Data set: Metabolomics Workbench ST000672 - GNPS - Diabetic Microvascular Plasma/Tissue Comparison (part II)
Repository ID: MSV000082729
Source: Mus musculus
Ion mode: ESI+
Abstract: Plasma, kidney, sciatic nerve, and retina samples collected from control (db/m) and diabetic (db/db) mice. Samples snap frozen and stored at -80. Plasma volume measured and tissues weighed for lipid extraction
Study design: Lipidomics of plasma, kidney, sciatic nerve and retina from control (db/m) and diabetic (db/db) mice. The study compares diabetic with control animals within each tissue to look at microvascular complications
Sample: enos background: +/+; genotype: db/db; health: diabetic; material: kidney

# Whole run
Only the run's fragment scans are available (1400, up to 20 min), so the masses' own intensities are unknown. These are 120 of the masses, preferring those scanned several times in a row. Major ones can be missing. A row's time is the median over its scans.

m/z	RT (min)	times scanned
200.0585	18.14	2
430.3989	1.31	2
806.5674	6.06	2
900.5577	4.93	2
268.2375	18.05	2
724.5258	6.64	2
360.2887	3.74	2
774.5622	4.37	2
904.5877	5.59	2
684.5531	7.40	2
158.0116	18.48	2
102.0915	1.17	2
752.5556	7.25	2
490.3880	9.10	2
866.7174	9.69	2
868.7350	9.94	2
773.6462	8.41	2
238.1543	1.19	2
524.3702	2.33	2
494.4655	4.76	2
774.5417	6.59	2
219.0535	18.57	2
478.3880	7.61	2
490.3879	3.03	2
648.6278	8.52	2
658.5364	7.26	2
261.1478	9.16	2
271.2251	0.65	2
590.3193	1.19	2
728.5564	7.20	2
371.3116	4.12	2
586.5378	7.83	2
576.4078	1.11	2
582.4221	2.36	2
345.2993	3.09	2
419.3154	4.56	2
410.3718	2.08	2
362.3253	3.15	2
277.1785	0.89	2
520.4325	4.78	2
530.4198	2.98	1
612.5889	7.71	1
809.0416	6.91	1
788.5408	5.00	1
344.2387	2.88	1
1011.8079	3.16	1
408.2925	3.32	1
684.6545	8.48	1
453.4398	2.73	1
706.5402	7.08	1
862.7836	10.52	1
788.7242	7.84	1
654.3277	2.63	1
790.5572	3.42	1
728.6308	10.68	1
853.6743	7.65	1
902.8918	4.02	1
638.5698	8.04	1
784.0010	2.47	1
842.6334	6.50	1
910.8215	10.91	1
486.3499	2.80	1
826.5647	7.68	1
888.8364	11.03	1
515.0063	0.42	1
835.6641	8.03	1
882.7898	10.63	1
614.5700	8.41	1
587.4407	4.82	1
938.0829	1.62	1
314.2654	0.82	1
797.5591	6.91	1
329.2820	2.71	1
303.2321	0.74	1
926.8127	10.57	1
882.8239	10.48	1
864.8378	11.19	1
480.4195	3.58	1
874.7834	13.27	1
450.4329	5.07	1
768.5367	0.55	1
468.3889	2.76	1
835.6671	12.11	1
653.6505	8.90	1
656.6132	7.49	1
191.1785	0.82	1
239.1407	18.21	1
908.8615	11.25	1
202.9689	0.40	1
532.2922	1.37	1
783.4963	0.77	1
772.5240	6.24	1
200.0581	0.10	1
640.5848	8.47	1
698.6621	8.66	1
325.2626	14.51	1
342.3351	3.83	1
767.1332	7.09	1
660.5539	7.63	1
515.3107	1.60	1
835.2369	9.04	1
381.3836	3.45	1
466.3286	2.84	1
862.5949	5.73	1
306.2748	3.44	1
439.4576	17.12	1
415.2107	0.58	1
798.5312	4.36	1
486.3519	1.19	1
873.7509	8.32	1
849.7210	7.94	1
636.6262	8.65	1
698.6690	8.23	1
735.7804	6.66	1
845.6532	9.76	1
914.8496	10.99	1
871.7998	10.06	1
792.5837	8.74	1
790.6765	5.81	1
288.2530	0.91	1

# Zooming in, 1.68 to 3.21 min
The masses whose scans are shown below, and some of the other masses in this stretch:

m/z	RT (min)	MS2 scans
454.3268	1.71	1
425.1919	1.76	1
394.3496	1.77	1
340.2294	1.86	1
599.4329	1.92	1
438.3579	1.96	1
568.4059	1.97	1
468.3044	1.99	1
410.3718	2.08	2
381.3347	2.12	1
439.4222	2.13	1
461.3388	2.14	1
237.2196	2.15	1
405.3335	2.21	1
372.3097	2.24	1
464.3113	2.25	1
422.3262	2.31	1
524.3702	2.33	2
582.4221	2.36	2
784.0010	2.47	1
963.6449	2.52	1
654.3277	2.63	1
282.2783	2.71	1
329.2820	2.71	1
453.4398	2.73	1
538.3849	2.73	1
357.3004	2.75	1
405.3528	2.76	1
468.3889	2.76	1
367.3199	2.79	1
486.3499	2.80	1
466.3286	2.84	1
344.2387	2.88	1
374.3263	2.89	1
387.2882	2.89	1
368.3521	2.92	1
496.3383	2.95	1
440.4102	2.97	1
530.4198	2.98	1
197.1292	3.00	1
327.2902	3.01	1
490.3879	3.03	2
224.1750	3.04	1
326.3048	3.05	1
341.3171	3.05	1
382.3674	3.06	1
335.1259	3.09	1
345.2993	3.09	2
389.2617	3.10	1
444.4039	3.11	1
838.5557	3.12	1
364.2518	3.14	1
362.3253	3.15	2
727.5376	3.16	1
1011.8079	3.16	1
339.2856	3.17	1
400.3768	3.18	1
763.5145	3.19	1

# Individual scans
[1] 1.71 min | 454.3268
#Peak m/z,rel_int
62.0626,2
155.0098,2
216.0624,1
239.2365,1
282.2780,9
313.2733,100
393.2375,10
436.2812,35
Tentative composition C22H49NO6P+. Estimated probability 0.70. Likely class: Glycerophospholipids.
Peak assignments:
  m/z 282.2780 C18H36NO+
  m/z 313.2733 C19H37O3+

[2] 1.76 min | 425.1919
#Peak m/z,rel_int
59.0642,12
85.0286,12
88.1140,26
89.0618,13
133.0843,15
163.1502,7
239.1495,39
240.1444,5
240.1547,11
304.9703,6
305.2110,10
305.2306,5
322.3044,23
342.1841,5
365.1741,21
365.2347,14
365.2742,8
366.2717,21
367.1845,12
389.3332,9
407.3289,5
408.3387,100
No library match. No confident formula. Mass differences fit C2H4O2 to 365.1741. Low-mass fragments fit 85.0286 C4H5O2+.

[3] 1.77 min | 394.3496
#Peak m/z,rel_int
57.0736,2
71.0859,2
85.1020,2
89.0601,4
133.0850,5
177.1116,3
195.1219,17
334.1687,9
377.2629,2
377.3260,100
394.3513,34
Ion C21H48NO5+, likely [M+NH4]+ of C21H44O5; structure open. Estimated probability 0.91. Likely class: Organooxygen compounds.
Peak assignments:
  m/z 195.1219 C8H19O5+
  m/z 377.3260 C21H45O5+ (NH3 lost)
  m/z 394.3513 C21H48NO5+ (precursor)
Chance of each structure for C21H44O5 [M+NH4]+:
  2-[2-[2-(2-tridecoxyethoxy)ethoxy]ethoxy]ethanol, CCCCCCCCCCCCCOCCOCCOCCOCCO 17%
  2-[2-[2-[2-(11-methyldodecoxy)ethoxy]ethoxy]ethoxy]ethanol, CC(C)CCCCCCCCCCOCCOCCOCCOCCO 3%
  something else 80%

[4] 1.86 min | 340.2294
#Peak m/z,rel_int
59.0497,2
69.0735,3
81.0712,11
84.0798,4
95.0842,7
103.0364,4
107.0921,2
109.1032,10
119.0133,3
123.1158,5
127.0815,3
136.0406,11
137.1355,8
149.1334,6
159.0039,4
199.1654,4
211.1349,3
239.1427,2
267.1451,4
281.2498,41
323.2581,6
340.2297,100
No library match. Candidate ion formulas, none certain: C19H34NO2S+, score 0.10. Low-mass fragments fit 149.1334 C11H17+, 84.0798 C5H10N+, 59.0497 C3H7O+.

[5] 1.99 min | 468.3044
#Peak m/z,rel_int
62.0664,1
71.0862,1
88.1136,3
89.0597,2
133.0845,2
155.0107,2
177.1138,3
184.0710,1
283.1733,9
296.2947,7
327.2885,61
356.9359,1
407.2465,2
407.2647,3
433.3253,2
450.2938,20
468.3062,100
Level 3: LPE 17:0 | C22H46NO7P | [M+H]+.
Peak assignments:
  m/z 296.2947 C19H38NO+
  m/z 327.2885 C20H39O3+
  m/z 468.3062 C22H47NO7P+ (precursor)

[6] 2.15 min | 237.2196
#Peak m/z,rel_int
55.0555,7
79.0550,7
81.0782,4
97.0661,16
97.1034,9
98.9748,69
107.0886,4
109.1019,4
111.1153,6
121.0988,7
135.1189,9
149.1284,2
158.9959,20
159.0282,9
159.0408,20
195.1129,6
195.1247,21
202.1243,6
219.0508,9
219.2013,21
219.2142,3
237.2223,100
Tentative composition C16H29O+. This scan alone may not settle the call.

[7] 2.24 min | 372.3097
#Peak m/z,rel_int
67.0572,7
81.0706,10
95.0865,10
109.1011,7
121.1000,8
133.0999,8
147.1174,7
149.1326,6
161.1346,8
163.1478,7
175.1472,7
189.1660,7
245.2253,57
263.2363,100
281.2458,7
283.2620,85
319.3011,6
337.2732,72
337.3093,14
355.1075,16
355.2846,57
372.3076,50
The ion is C21H42NO4+. Estimated probability 1.00.
Peak assignments:
  m/z 81.0706 C6H9+
  m/z 95.0865 C7H11+
  m/z 109.1011 C8H13+
  m/z 147.1174 C11H15+
  m/z 149.1326 C11H17+
  m/z 163.1478 C12H19+
  m/z 175.1472 C13H19+
  m/z 245.2253 C18H29+
  m/z 263.2363 C18H31O+
  m/z 281.2458 C18H33O2+ (C3H9NO2 lost)
  m/z 283.2620 C18H35O2+ (C3H7NO2 lost)
  m/z 337.2732 C21H37O3+ (H2O + NH3 lost)
  m/z 355.2846 C21H39O4+ (NH3 lost)
  m/z 372.3076 C21H42NO4+ (precursor)

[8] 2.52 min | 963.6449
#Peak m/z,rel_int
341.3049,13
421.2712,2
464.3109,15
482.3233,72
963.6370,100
The ion is C46H97N2O14P2+. Estimated probability 0.95. Likely class: Glycerophospholipids.
Peak assignments:
  m/z 341.3049 C21H41O3+
  m/z 482.3233 C23H49NO7P+
  m/z 963.6370 C46H97N2O14P2+ (precursor)

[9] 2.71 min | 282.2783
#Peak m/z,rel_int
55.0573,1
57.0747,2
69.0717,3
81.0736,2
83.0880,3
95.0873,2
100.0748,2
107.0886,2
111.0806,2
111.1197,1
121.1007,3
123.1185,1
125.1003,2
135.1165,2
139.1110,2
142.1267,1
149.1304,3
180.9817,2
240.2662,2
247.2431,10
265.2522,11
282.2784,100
Ion C18H36NO+, likely [M+H]+ of C18H35NO; structure open. Estimated probability 0.90. Likely class: Fatty Acyls.
Peak assignments:
  m/z 100.0748 C5H10NO+
  m/z 111.0806 C7H11O+
  m/z 121.1007 C9H13+
  m/z 135.1165 C10H15+
  m/z 139.1110 C9H15O+
  m/z 247.2431 C18H31+ (H2O + NH3 lost)
  m/z 265.2522 C18H33O+ (NH3 lost)
  m/z 282.2784 C18H36NO+ (precursor)

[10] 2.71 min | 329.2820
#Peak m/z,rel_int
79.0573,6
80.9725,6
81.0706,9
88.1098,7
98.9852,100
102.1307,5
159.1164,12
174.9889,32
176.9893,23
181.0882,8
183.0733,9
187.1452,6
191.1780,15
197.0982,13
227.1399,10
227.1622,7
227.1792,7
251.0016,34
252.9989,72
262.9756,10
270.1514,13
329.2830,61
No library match. No confident formula. Low-mass fragments fit 159.1164 C12H15+, 81.0706 C6H9+.

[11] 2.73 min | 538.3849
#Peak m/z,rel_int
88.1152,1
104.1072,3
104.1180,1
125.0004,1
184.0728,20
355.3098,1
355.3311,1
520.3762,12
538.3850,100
[M+H]+ of LPC 19:0, C27H56NO7P (rule-based lipid annotation). The spectrum gives chain length, not branching or attachment site.
Peak assignments:
  m/z 104.1072 C5H14NO+
  m/z 125.0004 C2H6O4P+
  m/z 184.0728 C5H15NO4P+
  m/z 520.3762 C27H55NO6P+ (H2O lost)
  m/z 538.3850 C27H57NO7P+ (precursor)

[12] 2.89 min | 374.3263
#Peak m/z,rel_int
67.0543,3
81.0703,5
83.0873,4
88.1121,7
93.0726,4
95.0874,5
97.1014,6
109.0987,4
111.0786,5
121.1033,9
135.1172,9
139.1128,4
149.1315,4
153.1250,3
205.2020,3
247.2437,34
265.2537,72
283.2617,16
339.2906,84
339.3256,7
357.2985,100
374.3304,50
The ion is C21H44NO4+. Estimated probability 1.00. Likely class: Glycerolipids.
Peak assignments:
  m/z 81.0703 C6H9+
  m/z 97.1014 C7H13+
  m/z 135.1172 C10H15+
  m/z 139.1128 C9H15O+
  m/z 247.2437 C18H31+
  m/z 265.2537 C18H33O+
  m/z 283.2617 C18H35O2+ (C3H9NO2 lost)
  m/z 339.2906 C21H39O3+ (H2O + NH3 lost)
  m/z 357.2985 C21H41O4+ (NH3 lost)
  m/z 374.3304 C21H44NO4+ (precursor)

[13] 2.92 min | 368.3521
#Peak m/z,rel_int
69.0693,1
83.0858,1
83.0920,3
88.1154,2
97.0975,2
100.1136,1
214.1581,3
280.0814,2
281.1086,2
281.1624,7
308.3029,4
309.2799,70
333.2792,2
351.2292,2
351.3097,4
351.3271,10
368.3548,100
Tentative composition C23H46NO2+. This scan alone may not settle the call. Estimated probability 0.60.
Peak assignments:
  m/z 309.2799 C20H37O2+ (C3H9N lost)
  m/z 351.3271 C23H43O2+ (NH3 lost)
  m/z 368.3548 C23H46NO2+ (precursor)

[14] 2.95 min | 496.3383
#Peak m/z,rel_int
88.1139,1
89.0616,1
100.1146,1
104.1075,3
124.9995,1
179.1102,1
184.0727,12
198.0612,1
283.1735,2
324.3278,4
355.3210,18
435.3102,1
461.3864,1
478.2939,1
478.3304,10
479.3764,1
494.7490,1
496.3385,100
The ion is C24H51NO7P+. Estimated probability 1.00. Likely class: Glycerophospholipids.
Peak assignments:
  m/z 104.1075 C5H14NO+
  m/z 184.0727 C5H15NO4P+
  m/z 324.3278 C21H42NO+
  m/z 355.3210 C22H43O3+
  m/z 478.3304 C24H49NO6P+ (H2O lost)
  m/z 496.3385 C24H51NO7P+ (precursor)

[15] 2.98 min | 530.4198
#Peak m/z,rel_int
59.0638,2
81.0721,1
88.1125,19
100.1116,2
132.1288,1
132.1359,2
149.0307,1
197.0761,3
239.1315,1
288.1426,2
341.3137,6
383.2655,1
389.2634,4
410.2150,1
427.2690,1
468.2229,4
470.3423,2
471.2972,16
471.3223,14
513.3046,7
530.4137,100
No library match. No confident formula. Low-mass fragments fit 100.1116 C6H14N+, 88.1125 C5H14N+.

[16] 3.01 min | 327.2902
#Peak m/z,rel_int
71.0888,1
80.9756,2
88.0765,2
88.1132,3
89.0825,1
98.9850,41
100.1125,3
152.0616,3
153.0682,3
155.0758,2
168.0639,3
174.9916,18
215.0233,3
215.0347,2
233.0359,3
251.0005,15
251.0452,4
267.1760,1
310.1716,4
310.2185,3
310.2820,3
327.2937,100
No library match. No confident formula. Low-mass fragments fit 100.1125 C6H14N+, 88.1132 C5H14N+, 88.0765 C4H10NO+.

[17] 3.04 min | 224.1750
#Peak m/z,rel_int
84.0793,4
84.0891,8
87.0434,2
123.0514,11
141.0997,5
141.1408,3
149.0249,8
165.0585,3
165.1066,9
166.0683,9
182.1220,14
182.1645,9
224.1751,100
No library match. No confident formula. Mass differences fit C2H2O to 182.1645.

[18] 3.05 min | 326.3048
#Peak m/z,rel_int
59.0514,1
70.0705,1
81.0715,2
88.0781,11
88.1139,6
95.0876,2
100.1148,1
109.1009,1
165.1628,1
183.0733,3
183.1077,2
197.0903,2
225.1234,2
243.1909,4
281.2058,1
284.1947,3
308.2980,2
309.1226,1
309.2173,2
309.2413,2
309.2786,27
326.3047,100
The ion is C20H40NO2+. Estimated probability 1.00.
Peak assignments:
  m/z 109.1009 C8H13+
  m/z 165.1628 C12H21+
  m/z 309.2786 C20H37O2+ (NH3 lost)
  m/z 326.3047 C20H40NO2+ (precursor)

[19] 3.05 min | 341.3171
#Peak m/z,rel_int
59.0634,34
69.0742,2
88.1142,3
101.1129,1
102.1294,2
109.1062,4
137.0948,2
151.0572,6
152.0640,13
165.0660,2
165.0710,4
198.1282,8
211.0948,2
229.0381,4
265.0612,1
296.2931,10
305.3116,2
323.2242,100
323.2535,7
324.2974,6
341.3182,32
Tentative composition C20H41N2O2+. This ion alone may not settle the call.

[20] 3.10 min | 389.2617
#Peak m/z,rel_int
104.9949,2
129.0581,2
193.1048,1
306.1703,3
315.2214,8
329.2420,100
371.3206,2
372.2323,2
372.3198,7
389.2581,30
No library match. Candidate ion formulas, none certain: C19H37N2O6+, score 0.18. Mass differences fit C2H4O2 to 329.2420.

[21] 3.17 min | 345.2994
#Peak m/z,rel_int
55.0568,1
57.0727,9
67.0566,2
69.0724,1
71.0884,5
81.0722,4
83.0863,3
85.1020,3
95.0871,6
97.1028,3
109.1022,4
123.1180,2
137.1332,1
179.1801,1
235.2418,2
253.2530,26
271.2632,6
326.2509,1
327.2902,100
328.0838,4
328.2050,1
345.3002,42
Probably MG 17:0, C20H40O4, as [M+H]+. Estimated probability 0.76.
Peak assignments:
  m/z 253.2530 C17H33O+ (C3H8O3 lost)
  m/z 271.2632 C17H35O2+ (C3H6O2 lost)
  m/z 327.2902 C20H39O3+ (H2O lost)
  m/z 345.3002 C20H41O4+ (precursor)

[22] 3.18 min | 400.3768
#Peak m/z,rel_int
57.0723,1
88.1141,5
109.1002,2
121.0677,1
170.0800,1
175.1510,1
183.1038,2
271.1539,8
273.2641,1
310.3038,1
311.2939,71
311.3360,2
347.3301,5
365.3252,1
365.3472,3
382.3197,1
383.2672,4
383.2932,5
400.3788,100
The ion is C24H50NO3+. This scan alone may not settle the call. Estimated probability 0.91.
Peak assignments:
  m/z 311.2939 C20H39O2+ (C4H11NO lost)
  m/z 347.3301 C24H43O+ (2 H2O + NH3 lost)
  m/z 400.3788 C24H50NO3+ (precursor)

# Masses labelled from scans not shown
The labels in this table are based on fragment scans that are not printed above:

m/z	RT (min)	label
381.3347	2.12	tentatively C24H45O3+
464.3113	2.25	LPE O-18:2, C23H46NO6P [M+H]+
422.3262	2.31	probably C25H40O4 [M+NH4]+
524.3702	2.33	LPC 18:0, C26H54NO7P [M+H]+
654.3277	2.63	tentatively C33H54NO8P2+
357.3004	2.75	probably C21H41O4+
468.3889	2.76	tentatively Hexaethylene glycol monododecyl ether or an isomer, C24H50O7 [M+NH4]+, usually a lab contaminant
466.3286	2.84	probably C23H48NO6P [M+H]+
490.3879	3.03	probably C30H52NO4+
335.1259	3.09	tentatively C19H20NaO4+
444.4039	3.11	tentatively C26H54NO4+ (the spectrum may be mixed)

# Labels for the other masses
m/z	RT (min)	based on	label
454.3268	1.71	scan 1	tentatively C22H49NO6P+
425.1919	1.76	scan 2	not assigned
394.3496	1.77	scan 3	probably C21H44O5 [M+NH4]+
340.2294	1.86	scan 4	not assigned
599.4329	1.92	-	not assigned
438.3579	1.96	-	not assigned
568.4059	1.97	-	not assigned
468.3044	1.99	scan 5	LPE 17:0, C22H46NO7P [M+H]+
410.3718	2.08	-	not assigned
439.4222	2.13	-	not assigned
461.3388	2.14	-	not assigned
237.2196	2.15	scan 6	tentatively C16H29O+
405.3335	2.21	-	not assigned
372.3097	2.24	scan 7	C21H42NO4+
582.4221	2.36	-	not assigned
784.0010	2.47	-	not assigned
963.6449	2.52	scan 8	C46H97N2O14P2+
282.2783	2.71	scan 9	probably C18H35NO [M+H]+
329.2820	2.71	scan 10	not assigned
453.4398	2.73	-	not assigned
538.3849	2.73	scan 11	LPC 19:0, C27H56NO7P [M+H]+
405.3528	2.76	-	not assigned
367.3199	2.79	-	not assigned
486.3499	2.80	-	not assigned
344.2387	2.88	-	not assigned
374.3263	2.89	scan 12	C21H44NO4+
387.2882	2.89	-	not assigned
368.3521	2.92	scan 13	tentatively C23H46NO2+
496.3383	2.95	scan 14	C24H51NO7P+
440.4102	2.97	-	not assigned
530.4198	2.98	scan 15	not assigned
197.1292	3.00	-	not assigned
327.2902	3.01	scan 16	not assigned
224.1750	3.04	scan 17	not assigned
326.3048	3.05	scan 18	C20H40NO2+
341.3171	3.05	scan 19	tentatively C20H41N2O2+
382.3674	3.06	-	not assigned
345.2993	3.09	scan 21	likely MG 17:0, C20H40O4 [M+H]+
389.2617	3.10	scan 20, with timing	probably [M+2Na-H]+ of the molecule that gives 345.2993 (likely MG 17:0)
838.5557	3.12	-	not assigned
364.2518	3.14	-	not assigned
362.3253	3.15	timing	probably [M+NH4]+ of the molecule that gives 345.2993 (likely MG 17:0)
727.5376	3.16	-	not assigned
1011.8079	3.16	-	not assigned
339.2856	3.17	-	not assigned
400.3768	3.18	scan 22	probably C24H50NO3+
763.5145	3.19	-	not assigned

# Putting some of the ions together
- At 3.09 min, 3 masses probably come from one molecule, likely MG 17:0 (C20H40O4): 345.2993 [M+H]+, 362.3253 [M+NH4]+ and 389.2617 [M+2Na-H]+.